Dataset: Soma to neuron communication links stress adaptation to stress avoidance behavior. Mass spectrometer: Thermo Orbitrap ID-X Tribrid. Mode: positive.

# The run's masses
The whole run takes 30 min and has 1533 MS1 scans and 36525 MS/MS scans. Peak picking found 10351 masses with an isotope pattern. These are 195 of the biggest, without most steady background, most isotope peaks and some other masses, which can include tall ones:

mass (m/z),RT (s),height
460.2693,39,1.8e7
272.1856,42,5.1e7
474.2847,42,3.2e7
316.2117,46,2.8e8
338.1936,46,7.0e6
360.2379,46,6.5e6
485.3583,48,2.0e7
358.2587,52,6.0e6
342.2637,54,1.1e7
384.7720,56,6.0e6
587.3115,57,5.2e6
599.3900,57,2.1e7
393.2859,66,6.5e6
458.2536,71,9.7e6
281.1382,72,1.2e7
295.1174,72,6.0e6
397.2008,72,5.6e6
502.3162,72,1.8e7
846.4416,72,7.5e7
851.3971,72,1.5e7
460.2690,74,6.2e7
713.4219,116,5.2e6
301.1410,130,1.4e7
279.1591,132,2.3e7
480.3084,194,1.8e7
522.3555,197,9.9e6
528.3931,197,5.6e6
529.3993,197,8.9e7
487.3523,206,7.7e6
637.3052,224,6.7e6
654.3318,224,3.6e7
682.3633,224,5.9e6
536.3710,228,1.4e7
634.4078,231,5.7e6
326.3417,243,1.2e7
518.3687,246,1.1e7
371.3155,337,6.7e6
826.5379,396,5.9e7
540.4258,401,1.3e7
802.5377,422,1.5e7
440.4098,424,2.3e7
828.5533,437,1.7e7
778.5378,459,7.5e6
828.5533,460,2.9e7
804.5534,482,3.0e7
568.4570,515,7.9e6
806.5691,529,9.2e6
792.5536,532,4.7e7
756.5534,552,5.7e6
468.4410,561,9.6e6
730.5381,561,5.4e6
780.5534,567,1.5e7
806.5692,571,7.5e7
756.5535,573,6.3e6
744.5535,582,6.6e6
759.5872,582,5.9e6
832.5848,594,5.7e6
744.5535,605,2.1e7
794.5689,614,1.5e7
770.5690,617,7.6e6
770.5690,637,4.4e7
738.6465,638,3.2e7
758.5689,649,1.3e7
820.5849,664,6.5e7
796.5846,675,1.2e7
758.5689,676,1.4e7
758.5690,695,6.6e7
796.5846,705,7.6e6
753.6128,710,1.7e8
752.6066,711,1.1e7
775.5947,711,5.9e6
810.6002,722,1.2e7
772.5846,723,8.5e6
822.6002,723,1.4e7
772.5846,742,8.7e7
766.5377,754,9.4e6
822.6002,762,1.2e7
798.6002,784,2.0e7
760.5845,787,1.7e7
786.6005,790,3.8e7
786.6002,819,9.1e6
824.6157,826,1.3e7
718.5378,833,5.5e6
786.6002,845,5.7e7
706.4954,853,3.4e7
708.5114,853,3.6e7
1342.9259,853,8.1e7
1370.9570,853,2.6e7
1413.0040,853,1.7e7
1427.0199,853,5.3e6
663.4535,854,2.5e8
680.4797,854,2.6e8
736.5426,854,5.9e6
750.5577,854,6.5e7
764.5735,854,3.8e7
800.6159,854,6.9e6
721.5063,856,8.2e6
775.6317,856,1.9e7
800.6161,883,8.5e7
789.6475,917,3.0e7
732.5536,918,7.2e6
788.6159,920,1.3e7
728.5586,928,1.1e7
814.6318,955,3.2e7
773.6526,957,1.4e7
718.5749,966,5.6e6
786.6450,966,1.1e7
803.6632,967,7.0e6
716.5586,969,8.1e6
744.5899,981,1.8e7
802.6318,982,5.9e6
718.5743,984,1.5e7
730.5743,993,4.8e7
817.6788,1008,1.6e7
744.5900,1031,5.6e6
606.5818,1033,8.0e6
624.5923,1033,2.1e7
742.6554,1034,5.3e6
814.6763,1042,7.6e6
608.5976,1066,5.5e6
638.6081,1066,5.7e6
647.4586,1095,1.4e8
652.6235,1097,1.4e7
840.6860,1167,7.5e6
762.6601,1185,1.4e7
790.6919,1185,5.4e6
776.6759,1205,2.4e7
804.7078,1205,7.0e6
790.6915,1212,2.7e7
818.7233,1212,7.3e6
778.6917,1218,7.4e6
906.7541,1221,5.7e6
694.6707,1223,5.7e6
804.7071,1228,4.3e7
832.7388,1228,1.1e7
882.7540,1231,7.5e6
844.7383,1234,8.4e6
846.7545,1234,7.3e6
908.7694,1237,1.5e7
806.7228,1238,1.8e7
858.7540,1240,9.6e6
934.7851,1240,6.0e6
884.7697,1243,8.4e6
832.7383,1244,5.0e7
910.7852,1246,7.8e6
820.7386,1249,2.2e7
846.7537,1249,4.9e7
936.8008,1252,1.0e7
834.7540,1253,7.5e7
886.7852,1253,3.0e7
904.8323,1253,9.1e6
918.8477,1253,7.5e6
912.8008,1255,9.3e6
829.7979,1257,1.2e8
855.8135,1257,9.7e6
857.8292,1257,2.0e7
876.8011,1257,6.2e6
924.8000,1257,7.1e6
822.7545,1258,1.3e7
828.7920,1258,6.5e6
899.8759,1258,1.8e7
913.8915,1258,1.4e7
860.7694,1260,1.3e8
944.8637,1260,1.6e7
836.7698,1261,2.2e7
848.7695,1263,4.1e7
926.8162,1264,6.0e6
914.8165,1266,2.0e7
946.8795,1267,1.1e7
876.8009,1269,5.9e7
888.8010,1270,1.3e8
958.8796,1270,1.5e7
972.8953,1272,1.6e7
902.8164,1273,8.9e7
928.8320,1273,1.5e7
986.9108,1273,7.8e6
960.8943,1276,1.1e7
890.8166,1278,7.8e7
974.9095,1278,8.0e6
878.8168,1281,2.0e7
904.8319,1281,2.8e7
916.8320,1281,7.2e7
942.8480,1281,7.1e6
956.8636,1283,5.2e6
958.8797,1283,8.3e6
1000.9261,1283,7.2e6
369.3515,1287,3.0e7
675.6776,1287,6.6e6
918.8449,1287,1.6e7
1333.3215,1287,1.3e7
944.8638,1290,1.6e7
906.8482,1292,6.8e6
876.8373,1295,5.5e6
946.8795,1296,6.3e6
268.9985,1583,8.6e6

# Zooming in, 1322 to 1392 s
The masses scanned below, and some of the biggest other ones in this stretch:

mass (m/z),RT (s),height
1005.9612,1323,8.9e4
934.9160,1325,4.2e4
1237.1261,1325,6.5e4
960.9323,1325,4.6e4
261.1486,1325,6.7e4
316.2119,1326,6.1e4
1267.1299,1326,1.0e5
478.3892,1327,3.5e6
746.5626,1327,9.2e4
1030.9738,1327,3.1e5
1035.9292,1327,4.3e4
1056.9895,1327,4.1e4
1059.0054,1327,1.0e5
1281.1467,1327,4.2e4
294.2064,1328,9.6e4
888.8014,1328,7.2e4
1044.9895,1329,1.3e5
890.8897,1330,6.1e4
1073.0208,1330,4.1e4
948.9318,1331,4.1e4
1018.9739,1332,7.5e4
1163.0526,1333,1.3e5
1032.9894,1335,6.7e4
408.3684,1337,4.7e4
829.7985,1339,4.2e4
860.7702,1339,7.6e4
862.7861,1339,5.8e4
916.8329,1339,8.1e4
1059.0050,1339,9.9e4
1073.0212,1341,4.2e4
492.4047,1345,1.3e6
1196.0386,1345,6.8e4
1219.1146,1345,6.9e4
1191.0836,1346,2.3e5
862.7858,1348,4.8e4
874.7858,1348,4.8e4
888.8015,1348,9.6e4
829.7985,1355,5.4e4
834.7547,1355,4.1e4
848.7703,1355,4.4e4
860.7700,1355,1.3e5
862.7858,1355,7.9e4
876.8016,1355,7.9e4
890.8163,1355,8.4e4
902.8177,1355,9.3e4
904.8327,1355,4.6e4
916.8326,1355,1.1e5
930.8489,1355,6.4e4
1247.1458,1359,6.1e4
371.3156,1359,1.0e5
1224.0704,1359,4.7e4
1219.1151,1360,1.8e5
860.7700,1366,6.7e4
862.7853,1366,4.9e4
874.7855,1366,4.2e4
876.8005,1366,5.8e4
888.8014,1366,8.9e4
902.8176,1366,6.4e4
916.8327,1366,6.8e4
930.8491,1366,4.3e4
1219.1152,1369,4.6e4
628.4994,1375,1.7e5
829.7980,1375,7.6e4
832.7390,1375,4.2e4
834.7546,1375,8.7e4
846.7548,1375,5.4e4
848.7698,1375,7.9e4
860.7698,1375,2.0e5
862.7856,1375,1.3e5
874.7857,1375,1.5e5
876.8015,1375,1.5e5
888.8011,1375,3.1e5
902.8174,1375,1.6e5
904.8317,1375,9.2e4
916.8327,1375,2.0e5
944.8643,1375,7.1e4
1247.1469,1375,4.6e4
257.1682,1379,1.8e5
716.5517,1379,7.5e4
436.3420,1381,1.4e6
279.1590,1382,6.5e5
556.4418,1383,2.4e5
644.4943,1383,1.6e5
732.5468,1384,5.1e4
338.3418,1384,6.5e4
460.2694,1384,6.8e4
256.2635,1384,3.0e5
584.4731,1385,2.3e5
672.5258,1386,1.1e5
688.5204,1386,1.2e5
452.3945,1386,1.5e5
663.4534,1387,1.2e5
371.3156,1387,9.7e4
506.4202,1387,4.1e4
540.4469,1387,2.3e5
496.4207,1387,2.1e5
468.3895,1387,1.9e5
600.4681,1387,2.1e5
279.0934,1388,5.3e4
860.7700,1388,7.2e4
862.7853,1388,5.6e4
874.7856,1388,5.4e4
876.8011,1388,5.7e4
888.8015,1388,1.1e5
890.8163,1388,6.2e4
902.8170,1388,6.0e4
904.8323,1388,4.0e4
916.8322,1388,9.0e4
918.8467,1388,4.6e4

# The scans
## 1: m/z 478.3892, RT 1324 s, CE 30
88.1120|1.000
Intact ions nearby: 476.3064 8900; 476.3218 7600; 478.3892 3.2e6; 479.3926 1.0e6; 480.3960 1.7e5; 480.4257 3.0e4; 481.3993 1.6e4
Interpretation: Composition C29H52NO4+; not identified further. A better scan would help confirm this. (p = 0.91).
Peak assignments:
m/z 88.1120 C5H14N+

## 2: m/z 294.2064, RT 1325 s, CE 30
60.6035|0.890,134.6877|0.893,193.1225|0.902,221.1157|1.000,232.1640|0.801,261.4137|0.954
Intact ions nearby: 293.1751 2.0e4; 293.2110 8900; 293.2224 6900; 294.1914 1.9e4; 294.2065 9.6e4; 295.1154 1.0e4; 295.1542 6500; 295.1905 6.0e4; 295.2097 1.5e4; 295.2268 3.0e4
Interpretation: Best ion formula, uncertain: C17H28NO3+. Much of the strong signal is not assigned to this ion.

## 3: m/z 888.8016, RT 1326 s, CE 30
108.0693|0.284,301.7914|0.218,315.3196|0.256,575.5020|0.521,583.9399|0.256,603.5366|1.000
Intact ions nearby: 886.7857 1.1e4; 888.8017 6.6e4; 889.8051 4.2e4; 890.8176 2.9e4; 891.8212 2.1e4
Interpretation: Level 3: TG 53:3 | C56H102O6 | [M+NH4]+.
Peak assignments:
m/z 575.5020 C37H67O4+

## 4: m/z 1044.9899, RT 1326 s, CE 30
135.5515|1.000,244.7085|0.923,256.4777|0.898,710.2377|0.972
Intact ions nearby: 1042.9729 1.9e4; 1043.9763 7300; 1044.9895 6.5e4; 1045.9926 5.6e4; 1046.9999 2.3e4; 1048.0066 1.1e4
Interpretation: Best ion formula, uncertain: C67H130NO6+. A better scan would help confirm this. Much of the strong signal is not assigned to this ion.

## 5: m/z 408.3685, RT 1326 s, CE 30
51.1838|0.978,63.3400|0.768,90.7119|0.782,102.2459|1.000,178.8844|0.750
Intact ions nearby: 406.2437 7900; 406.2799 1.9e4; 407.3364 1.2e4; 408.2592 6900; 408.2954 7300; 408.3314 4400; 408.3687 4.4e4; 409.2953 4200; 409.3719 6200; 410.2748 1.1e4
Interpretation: Best ion formula, uncertain: C22H50NO5+. A better scan would help confirm this. Much of the strong signal is not assigned to this ion.

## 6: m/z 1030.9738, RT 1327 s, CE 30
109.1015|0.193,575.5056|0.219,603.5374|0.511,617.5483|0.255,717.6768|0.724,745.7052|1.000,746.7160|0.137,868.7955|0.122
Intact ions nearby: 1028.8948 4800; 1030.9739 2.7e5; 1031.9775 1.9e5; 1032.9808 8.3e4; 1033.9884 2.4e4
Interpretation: Best ion formula, uncertain: C66H128NO6+.

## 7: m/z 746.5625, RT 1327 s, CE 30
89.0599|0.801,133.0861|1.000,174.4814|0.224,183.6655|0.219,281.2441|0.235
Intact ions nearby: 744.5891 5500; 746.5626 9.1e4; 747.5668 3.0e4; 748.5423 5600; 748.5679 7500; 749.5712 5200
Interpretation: C37H80NO13+; most likely C37H76O13 as [M+NH4]+. No structure assigned. (p = 0.72).
Possible structures for C37H76O13 [M+NH4]+ (probability):
CCCCCCCCCCCCCOCCOCCOCCOCCOCCOCCOCCOCCOCCOCCOCCOCCO, p=0.18
not listed, p=0.82
Peak assignments:
m/z 89.0599 C4H9O2+
m/z 133.0861 C6H13O3+

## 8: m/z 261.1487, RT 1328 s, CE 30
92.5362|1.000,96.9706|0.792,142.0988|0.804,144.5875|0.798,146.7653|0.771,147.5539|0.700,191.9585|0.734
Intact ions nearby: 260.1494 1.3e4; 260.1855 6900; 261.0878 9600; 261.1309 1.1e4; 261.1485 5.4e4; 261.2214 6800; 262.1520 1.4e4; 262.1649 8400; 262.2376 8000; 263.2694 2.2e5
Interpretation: Composition C16H21O3+; not identified further. This ion alone may not settle the call. Much of the strong signal is not assigned to this ion.

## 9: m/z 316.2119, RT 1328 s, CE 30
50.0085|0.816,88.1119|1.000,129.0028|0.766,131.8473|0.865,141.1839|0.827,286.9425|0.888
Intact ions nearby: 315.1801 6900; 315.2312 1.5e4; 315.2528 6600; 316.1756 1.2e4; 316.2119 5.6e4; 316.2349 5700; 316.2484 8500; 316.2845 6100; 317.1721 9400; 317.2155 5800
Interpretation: Best ion formula, uncertain: C16H30NO5+. Much of the strong signal is not assigned to this ion.

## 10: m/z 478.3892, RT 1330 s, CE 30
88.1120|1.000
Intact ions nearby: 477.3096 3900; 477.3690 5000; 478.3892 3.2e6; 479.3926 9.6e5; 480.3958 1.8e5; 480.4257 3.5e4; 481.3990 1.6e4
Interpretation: Composition C29H52NO4+; not identified further. (p = 0.91). Likely class: Steroids and steroid derivatives. A better scan would help confirm this.
Peak assignments:
m/z 88.1120 C5H14N+

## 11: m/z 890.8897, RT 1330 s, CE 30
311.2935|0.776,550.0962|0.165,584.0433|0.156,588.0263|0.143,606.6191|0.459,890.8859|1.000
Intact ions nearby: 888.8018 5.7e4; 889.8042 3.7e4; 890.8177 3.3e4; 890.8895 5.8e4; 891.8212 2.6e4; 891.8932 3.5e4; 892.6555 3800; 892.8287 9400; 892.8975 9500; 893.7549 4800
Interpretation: Composition C58H116NO4+; not identified further. (p = 0.92).
Peak assignments:
m/z 311.2935 C20H39O2+
m/z 606.6191 C40H80NO2+
m/z 890.8859 precursor

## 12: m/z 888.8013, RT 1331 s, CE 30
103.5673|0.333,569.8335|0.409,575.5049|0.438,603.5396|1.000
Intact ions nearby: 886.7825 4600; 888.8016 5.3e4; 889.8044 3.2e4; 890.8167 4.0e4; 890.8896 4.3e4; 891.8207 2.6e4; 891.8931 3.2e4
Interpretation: Composition C56H106NO6+; not identified further.

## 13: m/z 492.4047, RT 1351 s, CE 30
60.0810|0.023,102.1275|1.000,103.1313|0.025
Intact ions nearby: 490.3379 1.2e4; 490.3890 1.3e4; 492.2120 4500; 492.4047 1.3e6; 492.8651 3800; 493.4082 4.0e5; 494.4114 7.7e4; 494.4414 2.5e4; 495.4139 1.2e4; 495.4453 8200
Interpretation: Best ion formula, uncertain: C30H54NO4+. (p = 0.65).
Peak assignments:
m/z 102.1275 C6H16N+

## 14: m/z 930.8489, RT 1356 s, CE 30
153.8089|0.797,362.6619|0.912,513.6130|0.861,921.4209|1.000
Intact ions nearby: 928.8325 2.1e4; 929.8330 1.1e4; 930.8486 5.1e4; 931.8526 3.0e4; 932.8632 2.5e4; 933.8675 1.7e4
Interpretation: Best ion formula, uncertain: C59H112NO6+. Much of the strong signal is not assigned to this ion.

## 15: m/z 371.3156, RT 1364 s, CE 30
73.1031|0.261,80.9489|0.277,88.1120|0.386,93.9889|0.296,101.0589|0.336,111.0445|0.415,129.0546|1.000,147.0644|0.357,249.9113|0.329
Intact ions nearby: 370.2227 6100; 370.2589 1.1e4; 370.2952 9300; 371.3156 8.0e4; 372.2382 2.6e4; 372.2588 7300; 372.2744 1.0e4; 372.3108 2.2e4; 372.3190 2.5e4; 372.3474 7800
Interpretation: Composition C22H43O4+; not identified further. (p = 0.95).
Peak assignments:
m/z 101.0589 C5H9O2+
m/z 111.0445 C6H7O2+
m/z 129.0546 C6H9O3+
m/z 147.0644 C6H11O4+

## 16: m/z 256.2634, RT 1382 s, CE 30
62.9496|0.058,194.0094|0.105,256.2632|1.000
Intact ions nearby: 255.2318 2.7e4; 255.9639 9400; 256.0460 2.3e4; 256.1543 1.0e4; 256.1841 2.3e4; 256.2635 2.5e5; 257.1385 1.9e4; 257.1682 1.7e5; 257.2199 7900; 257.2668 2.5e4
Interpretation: Best ion formula, uncertain: C16H34NO+. Possibly formed in the source.

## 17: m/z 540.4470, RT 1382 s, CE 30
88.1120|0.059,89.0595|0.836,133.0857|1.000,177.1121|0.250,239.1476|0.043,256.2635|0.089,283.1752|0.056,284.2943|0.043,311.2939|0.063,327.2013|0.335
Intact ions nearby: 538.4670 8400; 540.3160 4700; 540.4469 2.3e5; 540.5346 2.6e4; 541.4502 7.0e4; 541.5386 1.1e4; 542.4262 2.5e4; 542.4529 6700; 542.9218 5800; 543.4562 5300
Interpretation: Tentatively CCCCCCCCCCCCCCOCCOCCOCCOCCOCCOCCOCCO or a related isomer (C28H58O8, [M+NH4]+). (p = 0.59). Likely class: Organooxygen compounds.
Peak assignments:
m/z 239.1476 C10H23O6+
m/z 256.2635 C16H34NO+
m/z 283.1752 C12H27O7+
m/z 284.2943 C18H38NO+
m/z 327.2013 C14H31O8+

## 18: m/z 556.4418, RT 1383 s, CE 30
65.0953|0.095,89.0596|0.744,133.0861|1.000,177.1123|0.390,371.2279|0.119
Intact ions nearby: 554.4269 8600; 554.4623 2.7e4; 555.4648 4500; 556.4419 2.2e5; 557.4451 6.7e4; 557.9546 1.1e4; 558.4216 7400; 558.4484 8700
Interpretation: [M+NH4]+ of C28H58O9; probably Octaethylene glycol monododecyl ether, CCCCCCCCCCCCOCCOCCOCCOCCOCCOCCOCCOCCO or a near isomer. (p = 0.75). Likely class: Organooxygen compounds.
Peak assignments:
m/z 89.0596 C4H9O2+
m/z 133.0861 C6H13O3+
m/z 177.1123 C8H17O4+
m/z 371.2279 C16H35O9+

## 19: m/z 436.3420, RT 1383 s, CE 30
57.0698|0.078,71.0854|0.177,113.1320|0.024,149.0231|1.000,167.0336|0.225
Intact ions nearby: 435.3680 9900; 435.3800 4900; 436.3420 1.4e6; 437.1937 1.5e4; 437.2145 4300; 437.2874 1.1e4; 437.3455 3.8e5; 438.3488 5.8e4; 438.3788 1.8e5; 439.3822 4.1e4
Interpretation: C26H46NO4+; most likely C26H42O4 as [M+NH4]+. No structure assigned. (p = 0.93). Likely class: Benzene and substituted derivatives.
Possible structures for C26H42O4 [M+NH4]+ (probability):
Dinonyl phthalate, CCCCCCCCCOC(=O)c1ccccc1C(=O)OCCCCCCCCC, p=0.11
Octyl decyl phthalate, CCCCCCCCCCOC(=O)c1ccccc1C(=O)OCCCCCCCC, p=0.05
1-O-heptyl 2-O-undecyl benzene-1,2-dicarboxylate, CCCCCCCCCCCOC(=O)c1ccccc1C(=O)OCCCCCCC, p=0.04
bis(2-ethylheptyl) benzene-1,2-dicarboxylate, CCCCCC(CC)COC(=O)c1ccccc1C(=O)OCC(CC)CCCCC, p=0.03
not listed, p=0.77
Peak assignments:
m/z 57.0698 C4H9+
m/z 71.0854 C5H11+
m/z 149.0231 C8H5O3+
m/z 167.0336 C8H7O4+

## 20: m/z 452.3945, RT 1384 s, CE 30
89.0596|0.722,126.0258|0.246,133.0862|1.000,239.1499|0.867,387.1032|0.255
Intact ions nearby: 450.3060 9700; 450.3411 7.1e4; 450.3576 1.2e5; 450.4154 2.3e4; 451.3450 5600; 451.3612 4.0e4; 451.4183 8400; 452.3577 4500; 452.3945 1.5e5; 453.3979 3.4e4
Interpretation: C24H54NO6+; most likely C24H50O6 as [M+NH4]+. No structure assigned. (p = 0.72).
Possible structures for C24H50O6 [M+NH4]+ (probability):
CCCCCCCCCCCCCCOCCOCCOCCOCCOCCO, p=0.26
not listed, p=0.74

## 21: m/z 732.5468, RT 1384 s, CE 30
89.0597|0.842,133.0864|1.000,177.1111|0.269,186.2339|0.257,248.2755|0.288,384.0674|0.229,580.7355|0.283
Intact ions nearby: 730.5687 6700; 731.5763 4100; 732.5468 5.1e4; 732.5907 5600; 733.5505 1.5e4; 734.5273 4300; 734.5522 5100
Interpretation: C36H78NO13+; most likely C36H74O13 as [M+NH4]+. No structure assigned. (p = 0.75).
Possible structures for C36H74O13 [M+NH4]+ (probability):
CCCCCCCCCCCCOCCOCCOCCOCCOCCOCCOCCOCCOCCOCCOCCOCCO, p=0.43
CCCCCCCOCCOCCOCCOCCOCCOCCOCCOCCOCCOCCOCCOCCOCCCCC, p=0.07
not listed, p=0.50
Peak assignments:
m/z 89.0597 C4H9O2+
m/z 133.0864 C6H13O3+
m/z 177.1111 C8H17O4+

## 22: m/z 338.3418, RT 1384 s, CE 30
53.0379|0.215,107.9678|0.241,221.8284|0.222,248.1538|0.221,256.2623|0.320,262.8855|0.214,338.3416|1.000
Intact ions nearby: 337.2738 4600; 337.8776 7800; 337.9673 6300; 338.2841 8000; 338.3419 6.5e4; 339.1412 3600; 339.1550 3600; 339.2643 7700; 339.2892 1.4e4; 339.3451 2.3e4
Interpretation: Best ion formula, uncertain: C22H44NO+. A better scan would help confirm this.

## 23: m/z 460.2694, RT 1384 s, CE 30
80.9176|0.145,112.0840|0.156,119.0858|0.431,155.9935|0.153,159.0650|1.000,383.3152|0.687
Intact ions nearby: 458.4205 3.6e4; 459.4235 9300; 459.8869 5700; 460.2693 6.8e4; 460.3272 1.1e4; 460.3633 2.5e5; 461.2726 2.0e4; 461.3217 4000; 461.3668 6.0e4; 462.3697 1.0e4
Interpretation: By mass alone: 159.0650 C7H11O4+, 119.0858 C9H11+. No confident formula. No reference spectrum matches. The spectrum may be mixed.

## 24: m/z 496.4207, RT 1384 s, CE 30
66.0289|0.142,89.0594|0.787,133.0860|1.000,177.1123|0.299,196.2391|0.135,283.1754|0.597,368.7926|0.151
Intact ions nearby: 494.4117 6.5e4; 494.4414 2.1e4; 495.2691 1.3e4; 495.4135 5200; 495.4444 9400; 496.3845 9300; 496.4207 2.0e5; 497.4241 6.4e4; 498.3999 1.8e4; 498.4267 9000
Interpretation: C26H58NO7+; most likely C26H54O7 as [M+NH4]+. No structure assigned. (p = 0.90).
Peak assignments:
m/z 283.1754 C12H27O7+

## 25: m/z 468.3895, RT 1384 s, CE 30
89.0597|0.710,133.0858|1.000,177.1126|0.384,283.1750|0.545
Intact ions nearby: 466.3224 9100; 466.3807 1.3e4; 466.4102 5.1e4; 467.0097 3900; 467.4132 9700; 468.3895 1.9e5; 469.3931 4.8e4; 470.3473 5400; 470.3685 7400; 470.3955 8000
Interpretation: C24H54NO7+; most likely C24H50O7 as [M+NH4]+. No structure assigned. (p = 0.89). Likely class: Organooxygen compounds.
Possible structures for C24H50O7 [M+NH4]+ (probability):
Hexaethylene glycol monododecyl ether, CCCCCCCCCCCCOCCOCCOCCOCCOCCOCCO, p=0.15
CCCCCCCCCCC(C)OCCOCCOCCOCCOCCOCCO (in silico), p=0.05
CCCCCCCC(CCCC)OCCOCCOCCOCCOCCOCCO, p=0.04
not listed, p=0.76
Peak assignments:
m/z 283.1750 C12H27O7+

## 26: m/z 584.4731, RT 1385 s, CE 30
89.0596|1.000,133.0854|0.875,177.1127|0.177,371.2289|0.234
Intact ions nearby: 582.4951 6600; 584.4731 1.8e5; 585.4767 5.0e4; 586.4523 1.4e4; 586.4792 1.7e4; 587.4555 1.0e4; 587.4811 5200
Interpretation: Tentatively CCCCCCCCCCCCCCOCCOCCOCCOCCOCCOCCOCCOCCO or a related isomer (C30H62O9, [M+NH4]+). (p = 0.60). Likely class: Organooxygen compounds.
Peak assignments:
m/z 89.0596 C4H9O2+
m/z 133.0854 C6H13O3+
m/z 177.1127 C8H17O4+

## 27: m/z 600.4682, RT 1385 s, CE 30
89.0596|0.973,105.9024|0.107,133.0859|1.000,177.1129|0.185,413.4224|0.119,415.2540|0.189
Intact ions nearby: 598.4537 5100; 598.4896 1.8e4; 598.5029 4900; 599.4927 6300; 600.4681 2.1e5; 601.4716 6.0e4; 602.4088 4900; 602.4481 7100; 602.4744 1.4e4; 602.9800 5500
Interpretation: [M+NH4]+ of C30H62O10; probably Polidocanol, CCCCCCCCCCCCOCCOCCOCCOCCOCCOCCOCCOCCOCCO or a near isomer. (p = 0.71).
Peak assignments:
m/z 89.0596 C4H9O2+
m/z 133.0859 C6H13O3+
m/z 415.2540 C18H39O10+

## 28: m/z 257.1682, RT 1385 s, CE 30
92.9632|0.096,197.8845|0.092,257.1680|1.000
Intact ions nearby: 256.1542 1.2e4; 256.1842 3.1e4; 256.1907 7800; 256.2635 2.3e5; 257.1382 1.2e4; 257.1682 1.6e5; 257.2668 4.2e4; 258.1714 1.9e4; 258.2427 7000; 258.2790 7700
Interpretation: Best ion formula, uncertain: C13H25N2OS+. A better scan would help confirm this.

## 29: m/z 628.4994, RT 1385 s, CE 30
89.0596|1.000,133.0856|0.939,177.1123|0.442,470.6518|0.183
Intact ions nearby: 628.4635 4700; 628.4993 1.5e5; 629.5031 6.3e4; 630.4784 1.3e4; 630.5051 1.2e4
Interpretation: Tentatively CCCCCCCCCCCCCCOCCOCCOCCOCCOCCOCCOCCOCCOCCO or a related isomer (C32H66O10, [M+NH4]+). (p = 0.65).
Peak assignments:
m/z 89.0596 C4H9O2+
m/z 133.0856 C6H13O3+
m/z 177.1123 C8H17O4+

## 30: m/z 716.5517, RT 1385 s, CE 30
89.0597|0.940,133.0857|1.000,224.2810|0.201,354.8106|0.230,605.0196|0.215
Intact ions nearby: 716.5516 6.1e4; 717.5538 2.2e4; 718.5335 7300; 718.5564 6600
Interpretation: C36H78NO12+; most likely C36H74O12 as [M+NH4]+. No structure assigned. (p = 0.72).
Peak assignments:
m/z 89.0597 C4H9O2+
m/z 133.0857 C6H13O3+

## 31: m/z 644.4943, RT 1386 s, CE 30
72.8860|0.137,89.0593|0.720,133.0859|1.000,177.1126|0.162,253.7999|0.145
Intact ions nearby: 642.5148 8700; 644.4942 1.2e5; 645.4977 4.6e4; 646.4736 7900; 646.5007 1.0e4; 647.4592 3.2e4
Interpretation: Tentatively CCCCCCCCCCCCOCCOCCOCCOCCOCCOCCOCCOCCOCCOCCO or a related isomer (C32H66O11, [M+NH4]+). (p = 0.52). Likely class: Organooxygen compounds.
Peak assignments:
m/z 89.0593 C4H9O2+
m/z 133.0859 C6H13O3+
m/z 177.1126 C8H17O4+

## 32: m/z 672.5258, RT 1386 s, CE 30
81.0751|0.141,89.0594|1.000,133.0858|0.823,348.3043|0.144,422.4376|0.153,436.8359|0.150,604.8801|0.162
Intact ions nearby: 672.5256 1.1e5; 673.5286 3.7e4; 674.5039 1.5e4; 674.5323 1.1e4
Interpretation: Best ion formula, uncertain: C34H74NO11+. (p = 0.69).
Possible structures for C34H70O11 [M+NH4]+ (probability):
CCCCCCCCCCCCCCOCCOCCOCCOCCOCCOCCOCCOCCOCCOCCO, p=0.16
CCCCCCCCOCCOCCOCCOCCOCCOCCOCCOCCOCCOCCOCCCCCC, p=0.03
CCCCCCCOCCOCCOCCOCCOCCOCCOCCOCCOCCOCCOCCCCCCC, p=0.03
not listed, p=0.78
Peak assignments:
m/z 89.0594 C4H9O2+
m/z 133.0858 C6H13O3+

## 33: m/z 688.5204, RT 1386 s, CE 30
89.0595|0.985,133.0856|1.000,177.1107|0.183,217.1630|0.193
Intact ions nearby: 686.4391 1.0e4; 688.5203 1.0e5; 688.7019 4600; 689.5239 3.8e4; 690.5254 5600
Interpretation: Tentatively CCCCCCCCCCCCOCCOCCOCCOCCOCCOCCOCCOCCOCCOCCOCCO or a related isomer (C34H70O12, [M+NH4]+). (p = 0.69). Likely class: Organooxygen compounds.
Peak assignments:
m/z 89.0595 C4H9O2+
m/z 133.0856 C6H13O3+

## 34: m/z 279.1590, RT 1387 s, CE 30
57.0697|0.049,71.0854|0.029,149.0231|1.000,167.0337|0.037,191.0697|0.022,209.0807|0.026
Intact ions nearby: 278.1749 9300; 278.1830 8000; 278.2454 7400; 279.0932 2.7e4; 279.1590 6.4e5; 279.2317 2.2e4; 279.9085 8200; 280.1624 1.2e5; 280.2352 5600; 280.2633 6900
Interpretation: [M+H]+ of C16H22O4; best candidate, uncertain: MEHP, CCCCC(CC)COC(=O)c1ccccc1C(=O)O. (p = 0.66).
Possible structures for C16H22O4 [M+H]+ (probability):
MEHP, CCCCC(CC)COC(=O)c1ccccc1C(=O)O, p=0.66
Octyl hydrogen phthalate, CCCCCCCCOC(=O)c1ccccc1C(=O)O, p=0.04
not listed, p=0.30
Peak assignments:
m/z 57.0697 C4H9+
m/z 149.0231 C8H5O3+

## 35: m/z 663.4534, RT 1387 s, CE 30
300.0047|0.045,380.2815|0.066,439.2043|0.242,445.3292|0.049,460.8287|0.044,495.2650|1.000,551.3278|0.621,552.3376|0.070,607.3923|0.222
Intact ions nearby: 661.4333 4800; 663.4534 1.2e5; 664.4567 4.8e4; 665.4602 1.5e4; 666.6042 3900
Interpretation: Likely Tris(2,4-di-tert-butylphenyl)phosphate, CC(C)(C)c1ccc(OP(=O)(Oc2ccc(C(C)(C)C)cc2C(C)(C)C)Oc2ccc(C(C)(C)C)cc2C(C)(C)C)c(C(C)(C)C)c1 (C42H63O4P, [M+H]+). (p = 0.79). Likely class: Organic phosphoric acids and derivatives.
Possible structures for C42H63O4P [M+H]+ (probability):
Tris(2,4-di-tert-butylphenyl)phosphate, CC(C)(C)c1ccc(OP(=O)(Oc2ccc(C(C)(C)C)cc2C(C)(C)C)Oc2ccc(C(C)(C)C)cc2C(C)(C)C)c(C(C)(C)C)c1, p=0.79
tris(3,5-ditert-butylphenyl) phosphate, CC(C)(C)c1cc(OP(=O)(Oc2cc(C(C)(C)C)cc(C(C)(C)C)c2)Oc2cc(C(C)(C)C)cc(C(C)(C)C)c2)cc(C(C)(C)C)c1, p=0.04
not listed, p=0.17
Peak assignments:
m/z 495.2650 C30H40O4P+
m/z 551.3278 C34H48O4P+

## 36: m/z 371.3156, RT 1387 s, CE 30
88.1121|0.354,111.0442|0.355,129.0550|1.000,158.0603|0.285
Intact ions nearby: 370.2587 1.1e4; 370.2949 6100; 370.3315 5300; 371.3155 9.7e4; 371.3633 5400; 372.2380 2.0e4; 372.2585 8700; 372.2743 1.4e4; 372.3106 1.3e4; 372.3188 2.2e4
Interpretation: Best ion formula, uncertain: C22H43O4+. (p = 0.89).
Peak assignments:
m/z 111.0442 C6H7O2+
m/z 129.0550 C6H9O3+

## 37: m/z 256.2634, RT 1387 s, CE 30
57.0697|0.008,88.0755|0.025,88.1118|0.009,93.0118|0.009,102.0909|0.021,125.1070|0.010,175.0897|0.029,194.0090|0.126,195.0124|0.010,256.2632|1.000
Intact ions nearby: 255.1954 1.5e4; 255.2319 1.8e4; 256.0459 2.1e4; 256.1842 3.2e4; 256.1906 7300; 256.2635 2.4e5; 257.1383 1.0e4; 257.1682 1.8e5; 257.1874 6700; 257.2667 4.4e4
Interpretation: Best ion formula, uncertain: C16H34NO+.

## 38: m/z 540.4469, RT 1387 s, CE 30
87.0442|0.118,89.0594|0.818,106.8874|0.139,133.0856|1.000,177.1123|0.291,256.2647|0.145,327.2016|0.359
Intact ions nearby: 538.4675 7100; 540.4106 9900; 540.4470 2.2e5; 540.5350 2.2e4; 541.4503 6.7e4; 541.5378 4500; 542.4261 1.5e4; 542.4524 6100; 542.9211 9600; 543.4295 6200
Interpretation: Tentatively CCCCCCCCCCCCCCOCCOCCOCCOCCOCCOCCOCCO or a related isomer (C28H58O8, [M+NH4]+). (p = 0.60).
Peak assignments:
m/z 87.0442 C4H7O2+
m/z 327.2016 C14H31O8+

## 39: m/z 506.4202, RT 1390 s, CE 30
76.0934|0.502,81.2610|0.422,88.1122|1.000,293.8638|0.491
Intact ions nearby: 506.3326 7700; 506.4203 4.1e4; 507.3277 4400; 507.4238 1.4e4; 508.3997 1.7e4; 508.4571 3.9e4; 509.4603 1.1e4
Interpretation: Best ion formula, uncertain: C31H56NO4+. Much of the strong signal is not assigned to this ion.

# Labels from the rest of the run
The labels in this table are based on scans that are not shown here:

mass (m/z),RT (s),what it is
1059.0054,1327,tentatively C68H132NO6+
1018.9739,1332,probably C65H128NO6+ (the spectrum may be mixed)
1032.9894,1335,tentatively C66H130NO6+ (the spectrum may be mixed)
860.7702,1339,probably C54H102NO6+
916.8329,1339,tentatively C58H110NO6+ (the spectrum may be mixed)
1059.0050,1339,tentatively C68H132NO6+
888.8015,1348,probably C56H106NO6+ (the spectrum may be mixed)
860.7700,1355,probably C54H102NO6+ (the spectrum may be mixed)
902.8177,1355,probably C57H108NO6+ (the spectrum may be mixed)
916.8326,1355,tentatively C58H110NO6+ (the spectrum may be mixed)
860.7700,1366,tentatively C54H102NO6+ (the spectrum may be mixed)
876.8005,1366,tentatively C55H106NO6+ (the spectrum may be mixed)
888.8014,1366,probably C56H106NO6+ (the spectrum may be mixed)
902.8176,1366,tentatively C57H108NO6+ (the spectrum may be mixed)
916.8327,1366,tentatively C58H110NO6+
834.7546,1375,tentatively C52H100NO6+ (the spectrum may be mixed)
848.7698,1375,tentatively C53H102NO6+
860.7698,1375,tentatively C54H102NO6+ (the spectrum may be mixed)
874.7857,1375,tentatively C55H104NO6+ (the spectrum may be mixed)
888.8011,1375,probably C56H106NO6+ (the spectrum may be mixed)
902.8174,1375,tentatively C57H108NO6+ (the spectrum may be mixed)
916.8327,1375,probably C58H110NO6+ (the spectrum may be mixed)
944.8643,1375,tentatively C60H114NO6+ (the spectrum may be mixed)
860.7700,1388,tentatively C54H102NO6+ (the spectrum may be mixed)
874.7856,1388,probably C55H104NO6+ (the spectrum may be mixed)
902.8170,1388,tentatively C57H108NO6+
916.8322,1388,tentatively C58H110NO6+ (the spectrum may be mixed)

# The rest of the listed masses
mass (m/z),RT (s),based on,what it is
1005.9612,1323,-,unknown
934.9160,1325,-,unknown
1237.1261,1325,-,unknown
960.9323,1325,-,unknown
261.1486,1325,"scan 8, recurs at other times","probably C16H21O3+ (the spectrum may be mixed) (perhaps background, or a peak's tail)"
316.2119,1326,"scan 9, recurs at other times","tentatively C16H30NO5+ (the spectrum may be mixed) (perhaps background, or a peak's tail)"
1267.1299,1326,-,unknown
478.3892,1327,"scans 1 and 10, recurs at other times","probably C29H52NO4+ (perhaps background, or a peak's tail)"
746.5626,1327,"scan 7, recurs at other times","probably C37H76O13 [M+NH4]+ (perhaps background, or a peak's tail)"
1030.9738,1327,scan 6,tentatively C66H128NO6+
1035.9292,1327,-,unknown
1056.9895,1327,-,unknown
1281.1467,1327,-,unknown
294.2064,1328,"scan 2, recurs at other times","tentatively C17H28NO3+ (the spectrum may be mixed) (perhaps background, or a peak's tail)"
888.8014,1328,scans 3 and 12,"TG 53:3, C56H102O6 [M+NH4]+"
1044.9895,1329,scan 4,tentatively C67H130NO6+ (the spectrum may be mixed)
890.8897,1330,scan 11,C58H116NO4+
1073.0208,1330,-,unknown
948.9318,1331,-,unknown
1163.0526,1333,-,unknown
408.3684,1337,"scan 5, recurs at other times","tentatively C22H50NO5+ (the spectrum may be mixed) (perhaps background, or a peak's tail)"
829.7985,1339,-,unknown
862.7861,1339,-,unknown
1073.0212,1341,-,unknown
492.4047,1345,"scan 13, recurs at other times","tentatively C30H54NO4+ (perhaps background, or a peak's tail)"
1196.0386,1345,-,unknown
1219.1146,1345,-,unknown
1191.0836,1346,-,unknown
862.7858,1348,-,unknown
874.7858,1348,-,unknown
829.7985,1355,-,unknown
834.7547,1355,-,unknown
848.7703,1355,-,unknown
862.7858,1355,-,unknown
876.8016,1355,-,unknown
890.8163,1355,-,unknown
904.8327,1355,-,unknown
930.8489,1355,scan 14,tentatively C59H112NO6+ (the spectrum may be mixed)
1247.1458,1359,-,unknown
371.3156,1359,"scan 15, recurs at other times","C22H43O4+ (perhaps background, or a peak's tail)"
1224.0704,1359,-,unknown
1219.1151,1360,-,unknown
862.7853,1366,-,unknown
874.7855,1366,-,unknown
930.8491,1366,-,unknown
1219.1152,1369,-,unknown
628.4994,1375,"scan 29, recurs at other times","tentatively CCCCCCCCCCCCCCOCCOCCOCCOCCOCCOCCOCCOCCOCCO or an isomer, C32H66O10 [M+NH4]+, usually a lab contaminant (perhaps background, or a peak's tail)"
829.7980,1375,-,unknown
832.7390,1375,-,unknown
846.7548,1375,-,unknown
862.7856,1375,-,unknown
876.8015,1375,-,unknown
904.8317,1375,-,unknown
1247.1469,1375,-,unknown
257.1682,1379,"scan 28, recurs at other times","tentatively C13H25N2OS+ (perhaps background, or a peak's tail)"
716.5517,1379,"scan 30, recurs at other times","probably C36H74O12 [M+NH4]+ (perhaps background, or a peak's tail)"
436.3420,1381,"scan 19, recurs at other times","probably C26H42O4 [M+NH4]+ (perhaps background, or a peak's tail)"
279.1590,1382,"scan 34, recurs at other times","tentatively MEHP, C16H22O4 [M+H]+, usually a lab contaminant (perhaps background, or a peak's tail)"
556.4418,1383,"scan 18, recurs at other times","likely Octaethylene glycol monododecyl ether or an isomer, C28H58O9 [M+NH4]+, usually a lab contaminant (perhaps background, or a peak's tail)"
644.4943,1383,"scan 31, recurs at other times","tentatively CCCCCCCCCCCCOCCOCCOCCOCCOCCOCCOCCOCCOCCOCCO or an isomer, C32H66O11 [M+NH4]+, usually a lab contaminant (perhaps background, or a peak's tail)"
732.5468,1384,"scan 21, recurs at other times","probably C36H74O13 [M+NH4]+ (perhaps background, or a peak's tail)"
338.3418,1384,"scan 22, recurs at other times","tentatively C22H44NO+ (perhaps background, or a peak's tail)"
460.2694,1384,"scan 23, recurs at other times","unknown (perhaps background, or a peak's tail)"
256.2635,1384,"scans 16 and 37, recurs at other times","tentatively C16H34NO+ (perhaps background, or a peak's tail)"
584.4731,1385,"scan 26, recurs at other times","tentatively CCCCCCCCCCCCCCOCCOCCOCCOCCOCCOCCOCCOCCO or an isomer, C30H62O9 [M+NH4]+, usually a lab contaminant (perhaps background, or a peak's tail)"
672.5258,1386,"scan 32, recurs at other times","tentatively C34H74NO11+ (perhaps background, or a peak's tail)"
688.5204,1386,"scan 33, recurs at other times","tentatively CCCCCCCCCCCCOCCOCCOCCOCCOCCOCCOCCOCCOCCOCCOCCO or an isomer, C34H70O12 [M+NH4]+, usually a lab contaminant (perhaps background, or a peak's tail)"
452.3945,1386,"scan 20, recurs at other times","probably C24H50O6 [M+NH4]+ (perhaps background, or a peak's tail)"
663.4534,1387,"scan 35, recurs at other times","likely Tris(2,4-di-tert-butylphenyl)phosphate, C42H63O4P [M+H]+, usually a lab contaminant (perhaps background, or a peak's tail)"
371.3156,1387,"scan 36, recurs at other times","tentatively C22H43O4+ (perhaps background, or a peak's tail)"
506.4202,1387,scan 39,tentatively C31H56NO4+ (the spectrum may be mixed)
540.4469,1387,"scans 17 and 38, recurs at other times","tentatively CCCCCCCCCCCCCCOCCOCCOCCOCCOCCOCCOCCO or an isomer, C28H58O8 [M+NH4]+, usually a lab contaminant (perhaps background, or a peak's tail)"
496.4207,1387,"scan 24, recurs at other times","probably C26H54O7 [M+NH4]+ (perhaps background, or a peak's tail)"
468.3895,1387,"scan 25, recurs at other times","probably C24H50O7 [M+NH4]+ (perhaps background, or a peak's tail)"
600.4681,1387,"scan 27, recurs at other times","likely Polidocanol or an isomer, C30H62O10 [M+NH4]+, usually a lab contaminant (perhaps background, or a peak's tail)"
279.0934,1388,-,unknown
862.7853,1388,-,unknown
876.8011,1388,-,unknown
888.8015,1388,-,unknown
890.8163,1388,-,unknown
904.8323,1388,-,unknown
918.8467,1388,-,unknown